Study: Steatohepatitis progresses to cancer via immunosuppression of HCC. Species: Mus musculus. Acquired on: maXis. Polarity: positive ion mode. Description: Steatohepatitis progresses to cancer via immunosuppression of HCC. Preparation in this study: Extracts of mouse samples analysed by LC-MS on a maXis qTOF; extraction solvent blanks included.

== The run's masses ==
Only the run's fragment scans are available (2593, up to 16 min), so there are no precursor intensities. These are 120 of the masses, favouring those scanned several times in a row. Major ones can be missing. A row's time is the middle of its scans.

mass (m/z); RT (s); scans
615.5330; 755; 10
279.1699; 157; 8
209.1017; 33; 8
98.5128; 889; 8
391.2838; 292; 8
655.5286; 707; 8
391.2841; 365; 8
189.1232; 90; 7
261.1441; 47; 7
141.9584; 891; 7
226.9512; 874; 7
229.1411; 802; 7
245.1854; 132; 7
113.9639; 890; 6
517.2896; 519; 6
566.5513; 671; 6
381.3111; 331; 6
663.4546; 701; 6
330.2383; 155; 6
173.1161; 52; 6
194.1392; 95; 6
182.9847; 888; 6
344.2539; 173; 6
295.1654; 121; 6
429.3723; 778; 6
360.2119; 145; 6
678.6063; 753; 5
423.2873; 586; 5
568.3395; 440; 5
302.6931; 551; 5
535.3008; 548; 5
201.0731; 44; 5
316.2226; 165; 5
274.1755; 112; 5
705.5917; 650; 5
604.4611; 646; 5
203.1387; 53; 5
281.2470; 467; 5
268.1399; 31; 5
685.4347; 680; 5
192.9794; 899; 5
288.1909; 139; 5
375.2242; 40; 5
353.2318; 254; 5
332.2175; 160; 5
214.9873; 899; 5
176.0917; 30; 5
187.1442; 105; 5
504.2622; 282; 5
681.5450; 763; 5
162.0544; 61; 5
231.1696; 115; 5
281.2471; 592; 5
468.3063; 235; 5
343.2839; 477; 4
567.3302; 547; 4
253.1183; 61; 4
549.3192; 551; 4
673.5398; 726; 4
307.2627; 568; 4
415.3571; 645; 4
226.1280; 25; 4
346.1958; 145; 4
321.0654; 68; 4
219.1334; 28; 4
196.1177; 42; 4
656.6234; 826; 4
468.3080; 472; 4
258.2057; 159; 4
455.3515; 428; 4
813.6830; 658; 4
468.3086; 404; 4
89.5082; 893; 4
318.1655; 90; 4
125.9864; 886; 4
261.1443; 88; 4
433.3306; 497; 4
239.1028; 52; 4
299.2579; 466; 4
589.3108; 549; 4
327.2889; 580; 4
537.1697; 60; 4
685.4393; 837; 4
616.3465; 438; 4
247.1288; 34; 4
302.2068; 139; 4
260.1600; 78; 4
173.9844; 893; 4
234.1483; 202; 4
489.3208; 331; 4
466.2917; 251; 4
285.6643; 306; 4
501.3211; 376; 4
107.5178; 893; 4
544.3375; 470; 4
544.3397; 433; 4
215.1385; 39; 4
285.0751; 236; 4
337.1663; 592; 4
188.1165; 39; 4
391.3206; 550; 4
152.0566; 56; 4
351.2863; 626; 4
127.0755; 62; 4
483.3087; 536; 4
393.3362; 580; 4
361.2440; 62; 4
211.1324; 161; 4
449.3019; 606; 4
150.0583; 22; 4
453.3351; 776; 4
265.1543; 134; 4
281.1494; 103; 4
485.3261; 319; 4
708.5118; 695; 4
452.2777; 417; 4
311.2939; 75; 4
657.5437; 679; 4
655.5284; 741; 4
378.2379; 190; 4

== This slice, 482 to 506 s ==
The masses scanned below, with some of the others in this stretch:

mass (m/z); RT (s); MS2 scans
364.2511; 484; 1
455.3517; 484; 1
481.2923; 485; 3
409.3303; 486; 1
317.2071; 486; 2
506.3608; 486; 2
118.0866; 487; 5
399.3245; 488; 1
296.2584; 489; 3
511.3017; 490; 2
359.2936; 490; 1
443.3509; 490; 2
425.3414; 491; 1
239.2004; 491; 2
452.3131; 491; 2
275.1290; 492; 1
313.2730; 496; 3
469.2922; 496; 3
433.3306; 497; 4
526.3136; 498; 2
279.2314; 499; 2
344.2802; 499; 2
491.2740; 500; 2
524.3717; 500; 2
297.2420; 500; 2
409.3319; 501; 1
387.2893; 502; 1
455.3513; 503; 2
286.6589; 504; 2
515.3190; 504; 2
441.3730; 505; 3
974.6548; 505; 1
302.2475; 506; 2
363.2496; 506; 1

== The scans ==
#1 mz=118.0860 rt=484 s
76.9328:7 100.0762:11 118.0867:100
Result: The ion is C5H12NO2+. This scan alone may not settle the call. Estimated probability 0.97.
Peak assignments: 100.0762: C5H10NO+ (H2O lost); 118.0867: C5H12NO2+ precursor

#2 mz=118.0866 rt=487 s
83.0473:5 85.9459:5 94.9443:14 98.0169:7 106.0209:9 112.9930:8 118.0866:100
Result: The ion is C5H12NO2+. This scan alone may not settle the call.

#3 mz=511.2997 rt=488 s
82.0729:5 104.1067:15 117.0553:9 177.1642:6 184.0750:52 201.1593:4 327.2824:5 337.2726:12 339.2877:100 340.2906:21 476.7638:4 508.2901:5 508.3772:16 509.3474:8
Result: By mass alone: 117.0553 C5H9O3+, 104.1067 C5H14NO+. Possible markers: 104.1067 (choline).

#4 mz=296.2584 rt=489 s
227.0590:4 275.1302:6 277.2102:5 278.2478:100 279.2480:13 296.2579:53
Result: Likely formula C18H33NO2 ([M+H]+, ion C18H34NO2+). This scan alone may not settle the call. Estimated probability 0.75.
Peak assignments: 278.2478: C18H32NO+ (H2O lost); 296.2579: C18H34NO2+ precursor

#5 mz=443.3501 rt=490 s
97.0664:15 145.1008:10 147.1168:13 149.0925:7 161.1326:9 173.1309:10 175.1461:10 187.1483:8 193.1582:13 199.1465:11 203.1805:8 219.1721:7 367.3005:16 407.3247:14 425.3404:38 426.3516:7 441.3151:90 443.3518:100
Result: The ion is C29H47O3+. This scan alone may not settle the call.

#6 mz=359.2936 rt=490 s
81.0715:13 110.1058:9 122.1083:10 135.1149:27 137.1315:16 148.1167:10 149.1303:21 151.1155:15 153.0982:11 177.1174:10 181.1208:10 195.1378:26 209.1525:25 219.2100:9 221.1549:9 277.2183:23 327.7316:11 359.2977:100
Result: Unassigned.

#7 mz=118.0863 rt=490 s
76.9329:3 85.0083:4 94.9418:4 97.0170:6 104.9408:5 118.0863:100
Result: The ion is C5H12NO2+.

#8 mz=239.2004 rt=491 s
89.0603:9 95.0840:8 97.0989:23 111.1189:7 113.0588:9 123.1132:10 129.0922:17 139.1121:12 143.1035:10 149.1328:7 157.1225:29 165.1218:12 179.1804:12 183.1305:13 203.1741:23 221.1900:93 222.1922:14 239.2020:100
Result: Precursor loses H2O to 221.1900, C2H4O2 to 179.1804. Formula candidates: C15H27O2+, score 0.89. If right, neutral C15H26O2, [M+H]+. Assuming C15H27O2+: fragments: 221.1900 C15H25O+, 157.1225 C9H17O2+, 149.1328 C11H17+, 139.1121 C9H15O+, 113.0588 C6H9O2+.

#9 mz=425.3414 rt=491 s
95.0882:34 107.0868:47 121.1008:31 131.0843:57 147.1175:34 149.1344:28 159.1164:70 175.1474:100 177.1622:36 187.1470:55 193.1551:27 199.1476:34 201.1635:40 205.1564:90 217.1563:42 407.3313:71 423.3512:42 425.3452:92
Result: Precursor loses H2O to 407.3313. By mass alone: 159.1164 C12H15+, 147.1175 C11H15+, 121.1008 C9H13+.

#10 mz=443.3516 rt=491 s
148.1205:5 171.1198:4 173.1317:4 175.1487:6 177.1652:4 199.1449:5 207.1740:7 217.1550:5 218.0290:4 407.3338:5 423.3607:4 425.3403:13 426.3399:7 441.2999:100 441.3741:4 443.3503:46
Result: The ion is C29H47O3+.

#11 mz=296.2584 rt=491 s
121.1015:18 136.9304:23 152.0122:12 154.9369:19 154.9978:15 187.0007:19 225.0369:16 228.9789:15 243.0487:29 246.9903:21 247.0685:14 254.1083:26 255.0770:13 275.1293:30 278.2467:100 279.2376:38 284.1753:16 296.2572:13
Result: The ion is C18H34NO2+. Some main peaks are unassigned, so the spectrum may be mixed.

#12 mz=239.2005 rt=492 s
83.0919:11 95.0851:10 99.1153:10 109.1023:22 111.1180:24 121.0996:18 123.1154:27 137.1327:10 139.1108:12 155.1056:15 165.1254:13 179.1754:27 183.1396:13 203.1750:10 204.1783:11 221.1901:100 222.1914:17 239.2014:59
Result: The ion is C15H27O2+. This scan alone may not settle the call.

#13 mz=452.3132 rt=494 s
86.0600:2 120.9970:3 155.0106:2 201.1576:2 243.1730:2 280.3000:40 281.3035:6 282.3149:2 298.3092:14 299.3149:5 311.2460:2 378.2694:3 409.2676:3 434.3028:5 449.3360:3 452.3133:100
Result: Tentatively the lipid LPE O-17:1 (C22H46NO6P, [M+H]+). Estimated probability 0.59.
Peak assignments: 86.0600: C4H8NO+; 155.0106: C3H8O5P+; 243.1730: C17H23O+; 280.3000: C19H38N+; 282.3149: C19H40N+; 298.3092: C19H40NO+; 434.3028: C22H45NO5P+ (H2O lost); 452.3133: C22H47NO6P+ precursor

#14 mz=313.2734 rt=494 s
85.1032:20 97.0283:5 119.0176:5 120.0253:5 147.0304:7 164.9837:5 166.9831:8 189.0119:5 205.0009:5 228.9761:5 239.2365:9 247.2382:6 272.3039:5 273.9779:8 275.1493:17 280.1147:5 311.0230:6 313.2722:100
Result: Tentative composition C19H37O3+.

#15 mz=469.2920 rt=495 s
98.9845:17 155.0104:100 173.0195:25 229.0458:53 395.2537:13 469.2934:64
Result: [M+H]+ of LPG O-16:1, C22H45O8P. Estimated probability 0.94.
Peak assignments: 98.9845: H4O4P+; 155.0104: C3H8O5P+; 395.2537: C19H40O6P+ (C3H6O2 lost); 469.2934: C22H46O8P+ precursor

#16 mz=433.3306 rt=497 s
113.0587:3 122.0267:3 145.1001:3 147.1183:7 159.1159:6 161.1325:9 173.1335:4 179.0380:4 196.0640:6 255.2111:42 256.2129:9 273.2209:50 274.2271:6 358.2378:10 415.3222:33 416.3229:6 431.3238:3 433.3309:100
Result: The ion is C27H45O4+. This scan alone may not settle the call. Estimated probability 0.92.
Peak assignments: 113.0587: C6H9O2+; 159.1159: C12H15+; 161.1325: C12H17+; 255.2111: C19H27+; 273.2209: C19H29O+; 415.3222: C27H43O3+ (H2O lost)
Structure candidates for C27H44O4 [M+H]+, most likely first: CC1C2C(CC3C4CCC5CC(O)CCC5(C)C4C(O)CC32C)OC12CCC(C)(C)O2 0.12; CC1COC(C2(O)OC3CC4C5CCC6CC(O)CCC6(C)C5CCC4(C)C3C2C)C1 0.09; Barbourgenin, CC1C2C(CC3C4CCC5CC(O)CCC5(C)C4CCC32C)OC12CCC(CO)CO2 0.06; CC1COC2(OC3CC4C5CCC6CC(O)CCC6(C)C5CCC4(C)C3C2C)C1CO 0.05; CC1COC2(OC3CC4C5CCC6CC(O)CCC6(C)C5CCC4(C)C3C2C)C(O)C1 0.04; other 0.64

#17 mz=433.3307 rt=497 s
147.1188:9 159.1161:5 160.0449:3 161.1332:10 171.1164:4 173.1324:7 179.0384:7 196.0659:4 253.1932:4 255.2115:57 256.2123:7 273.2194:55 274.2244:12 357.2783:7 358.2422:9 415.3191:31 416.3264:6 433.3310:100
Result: The ion is C27H45O4+. This scan alone may not settle the call. Estimated probability 0.92.
Peak assignments: 159.1161: C12H15+; 161.1332: C12H17+; 171.1164: C13H15+; 173.1324: C13H17+; 255.2115: C19H27+; 357.2783: C24H37O2+ (C3H8O2 lost); 415.3191: C27H43O3+ (H2O lost); 416.3264: C27H44O3+•; 433.3310: C27H45O4+ precursor
Structure candidates for C27H44O4 [M+H]+, most likely first: CC1C2C(CC3C4CCC5CC(O)CCC5(C)C4C(O)CC32C)OC12CCC(C)(C)O2 0.12; CC1COC(C2(O)OC3CC4C5CCC6CC(O)CCC6(C)C5CCC4(C)C3C2C)C1 0.09; Barbourgenin, CC1C2C(CC3C4CCC5CC(O)CCC5(C)C4CCC32C)OC12CCC(CO)CO2 0.06; CC1COC2(OC3CC4C5CCC6CC(O)CCC6(C)C5CCC4(C)C3C2C)C1CO 0.05; CC1COC2(OC3CC4C5CCC6CC(O)CCC6(C)C5CCC4(C)C3C2C)C(O)C1 0.04; other 0.64

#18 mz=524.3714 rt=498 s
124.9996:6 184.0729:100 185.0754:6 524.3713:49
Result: The ion is C26H55NO7P+. Estimated probability 1.00. Class: Glycerophospholipids.
Peak assignments: 124.9996: C2H6O4P+; 184.0729: C5H15NO4P+; 524.3713: C26H55NO7P+ precursor

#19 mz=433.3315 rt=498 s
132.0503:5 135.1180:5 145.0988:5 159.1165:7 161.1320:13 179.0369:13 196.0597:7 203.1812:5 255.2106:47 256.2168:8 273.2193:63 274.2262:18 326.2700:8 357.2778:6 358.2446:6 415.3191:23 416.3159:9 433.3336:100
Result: By mass alone: 161.1320 C12H17+, 159.1165 C12H15+.

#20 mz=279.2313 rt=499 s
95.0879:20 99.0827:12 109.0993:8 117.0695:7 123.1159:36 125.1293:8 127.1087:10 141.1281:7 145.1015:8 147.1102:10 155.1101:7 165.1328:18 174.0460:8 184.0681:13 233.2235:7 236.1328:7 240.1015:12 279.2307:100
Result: The ion is C18H31O2+.

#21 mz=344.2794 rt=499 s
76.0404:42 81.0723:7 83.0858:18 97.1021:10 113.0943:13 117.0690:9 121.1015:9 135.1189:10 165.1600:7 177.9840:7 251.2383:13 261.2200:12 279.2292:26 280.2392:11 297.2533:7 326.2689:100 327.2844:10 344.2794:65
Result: The ion is C19H38NO4+. Estimated probability 0.99.
Peak assignments: 83.0858: C6H11+; 117.0690: C9H9+; 121.1015: C9H13+; 261.2200: C18H29O+; 326.2689: C19H36NO3+ (H2O lost); 344.2794: C19H38NO4+ precursor

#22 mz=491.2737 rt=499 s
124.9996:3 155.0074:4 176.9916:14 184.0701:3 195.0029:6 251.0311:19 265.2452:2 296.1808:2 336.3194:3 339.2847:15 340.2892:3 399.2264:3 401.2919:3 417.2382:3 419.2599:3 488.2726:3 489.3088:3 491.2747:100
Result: Appears at about the same time as scan 15, and the two masses fit one molecule, C22H45O8P, as [M+H]+ there and [M+Na]+ here. So this ion is probably C22H45NaO8P+.

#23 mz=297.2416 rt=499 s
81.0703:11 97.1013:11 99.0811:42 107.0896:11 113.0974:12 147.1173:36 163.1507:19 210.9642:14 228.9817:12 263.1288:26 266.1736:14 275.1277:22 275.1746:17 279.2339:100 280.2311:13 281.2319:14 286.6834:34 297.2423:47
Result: The ion is C18H33O3+.

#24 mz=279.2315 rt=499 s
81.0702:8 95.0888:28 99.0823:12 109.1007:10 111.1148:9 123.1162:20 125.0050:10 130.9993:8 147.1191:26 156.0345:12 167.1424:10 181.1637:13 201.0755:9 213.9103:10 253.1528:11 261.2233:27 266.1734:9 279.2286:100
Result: By mass alone: 123.1162 C9H15+, 109.1007 C8H13+, 81.0702 C6H9+.

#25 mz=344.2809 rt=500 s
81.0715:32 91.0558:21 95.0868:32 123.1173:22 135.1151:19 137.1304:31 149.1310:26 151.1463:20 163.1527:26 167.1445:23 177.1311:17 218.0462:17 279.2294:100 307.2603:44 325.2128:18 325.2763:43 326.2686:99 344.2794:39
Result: Tentative composition C19H38NO4+. This scan alone may not settle the call. Some main peaks are unassigned, so the spectrum may be mixed.

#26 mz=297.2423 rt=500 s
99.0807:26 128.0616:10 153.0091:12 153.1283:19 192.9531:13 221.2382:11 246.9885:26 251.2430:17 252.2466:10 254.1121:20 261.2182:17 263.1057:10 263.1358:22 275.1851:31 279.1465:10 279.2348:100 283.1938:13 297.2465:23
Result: Tentative composition C18H33O3+.

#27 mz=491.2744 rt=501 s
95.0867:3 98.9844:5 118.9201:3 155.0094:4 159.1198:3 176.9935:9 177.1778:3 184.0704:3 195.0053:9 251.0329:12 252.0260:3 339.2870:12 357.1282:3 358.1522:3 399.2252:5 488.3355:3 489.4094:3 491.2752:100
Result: Elutes with scan 15, and together they fit one molecule, C22H45O8P, as [M+H]+ there and [M+Na]+ here. The ion is then C22H45NaO8P+.

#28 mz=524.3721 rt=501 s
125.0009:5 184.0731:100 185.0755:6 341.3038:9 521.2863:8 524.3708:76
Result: The ion is C26H55NO7P+. This scan alone may not settle the call. Estimated probability 0.96.
Peak assignments: 184.0731: C5H15NO4P+; 341.3038: C21H41O3+; 524.3708: C26H55NO7P+ precursor

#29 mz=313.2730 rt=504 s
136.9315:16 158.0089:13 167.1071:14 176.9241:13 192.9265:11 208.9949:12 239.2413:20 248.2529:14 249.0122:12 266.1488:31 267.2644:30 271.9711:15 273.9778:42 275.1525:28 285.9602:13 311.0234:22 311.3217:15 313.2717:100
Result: Tentative composition C19H37O3+. This ion alone may not settle the call. Some main peaks are unassigned, so the spectrum may be mixed.

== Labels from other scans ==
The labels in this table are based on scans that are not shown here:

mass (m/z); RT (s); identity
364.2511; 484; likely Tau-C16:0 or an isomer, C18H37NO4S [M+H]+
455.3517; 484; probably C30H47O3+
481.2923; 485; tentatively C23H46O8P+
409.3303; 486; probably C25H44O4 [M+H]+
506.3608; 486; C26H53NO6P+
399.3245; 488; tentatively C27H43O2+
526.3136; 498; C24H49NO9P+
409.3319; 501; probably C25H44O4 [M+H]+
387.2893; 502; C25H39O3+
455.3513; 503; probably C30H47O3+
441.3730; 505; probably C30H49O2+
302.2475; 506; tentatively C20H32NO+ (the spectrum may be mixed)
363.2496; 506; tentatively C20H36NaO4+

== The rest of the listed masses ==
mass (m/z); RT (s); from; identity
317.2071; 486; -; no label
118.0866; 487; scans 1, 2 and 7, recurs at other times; probably C5H12NO2+ (perhaps background, or a peak's tail)
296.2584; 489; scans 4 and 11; probably C18H33NO2 [M+H]+
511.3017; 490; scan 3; no label
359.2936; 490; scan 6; no label
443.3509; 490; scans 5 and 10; probably C29H47O3+
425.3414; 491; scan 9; no label
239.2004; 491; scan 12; probably C15H27O2+
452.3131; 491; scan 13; tentatively LPE O-17:1, C22H46NO6P [M+H]+
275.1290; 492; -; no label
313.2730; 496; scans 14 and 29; tentatively C19H37O3+
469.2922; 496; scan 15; LPG O-16:1, C22H45O8P [M+H]+
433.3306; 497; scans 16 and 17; probably C27H45O4+
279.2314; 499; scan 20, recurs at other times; probably C18H31O2+ (perhaps background, or a peak's tail)
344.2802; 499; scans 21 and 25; C19H38NO4+
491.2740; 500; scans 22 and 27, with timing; probably [M+Na]+ of the molecule that gives 469.2922 (LPG O-16:1)
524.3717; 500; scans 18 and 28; C26H55NO7P+
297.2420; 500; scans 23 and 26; probably C18H33O3+
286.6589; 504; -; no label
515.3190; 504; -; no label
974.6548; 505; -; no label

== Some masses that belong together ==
- At 496 s, 2 masses probably come from one molecule, LPG O-16:1 (C22H45O8P): 469.2922 [M+H]+ and 491.2740 [M+Na]+.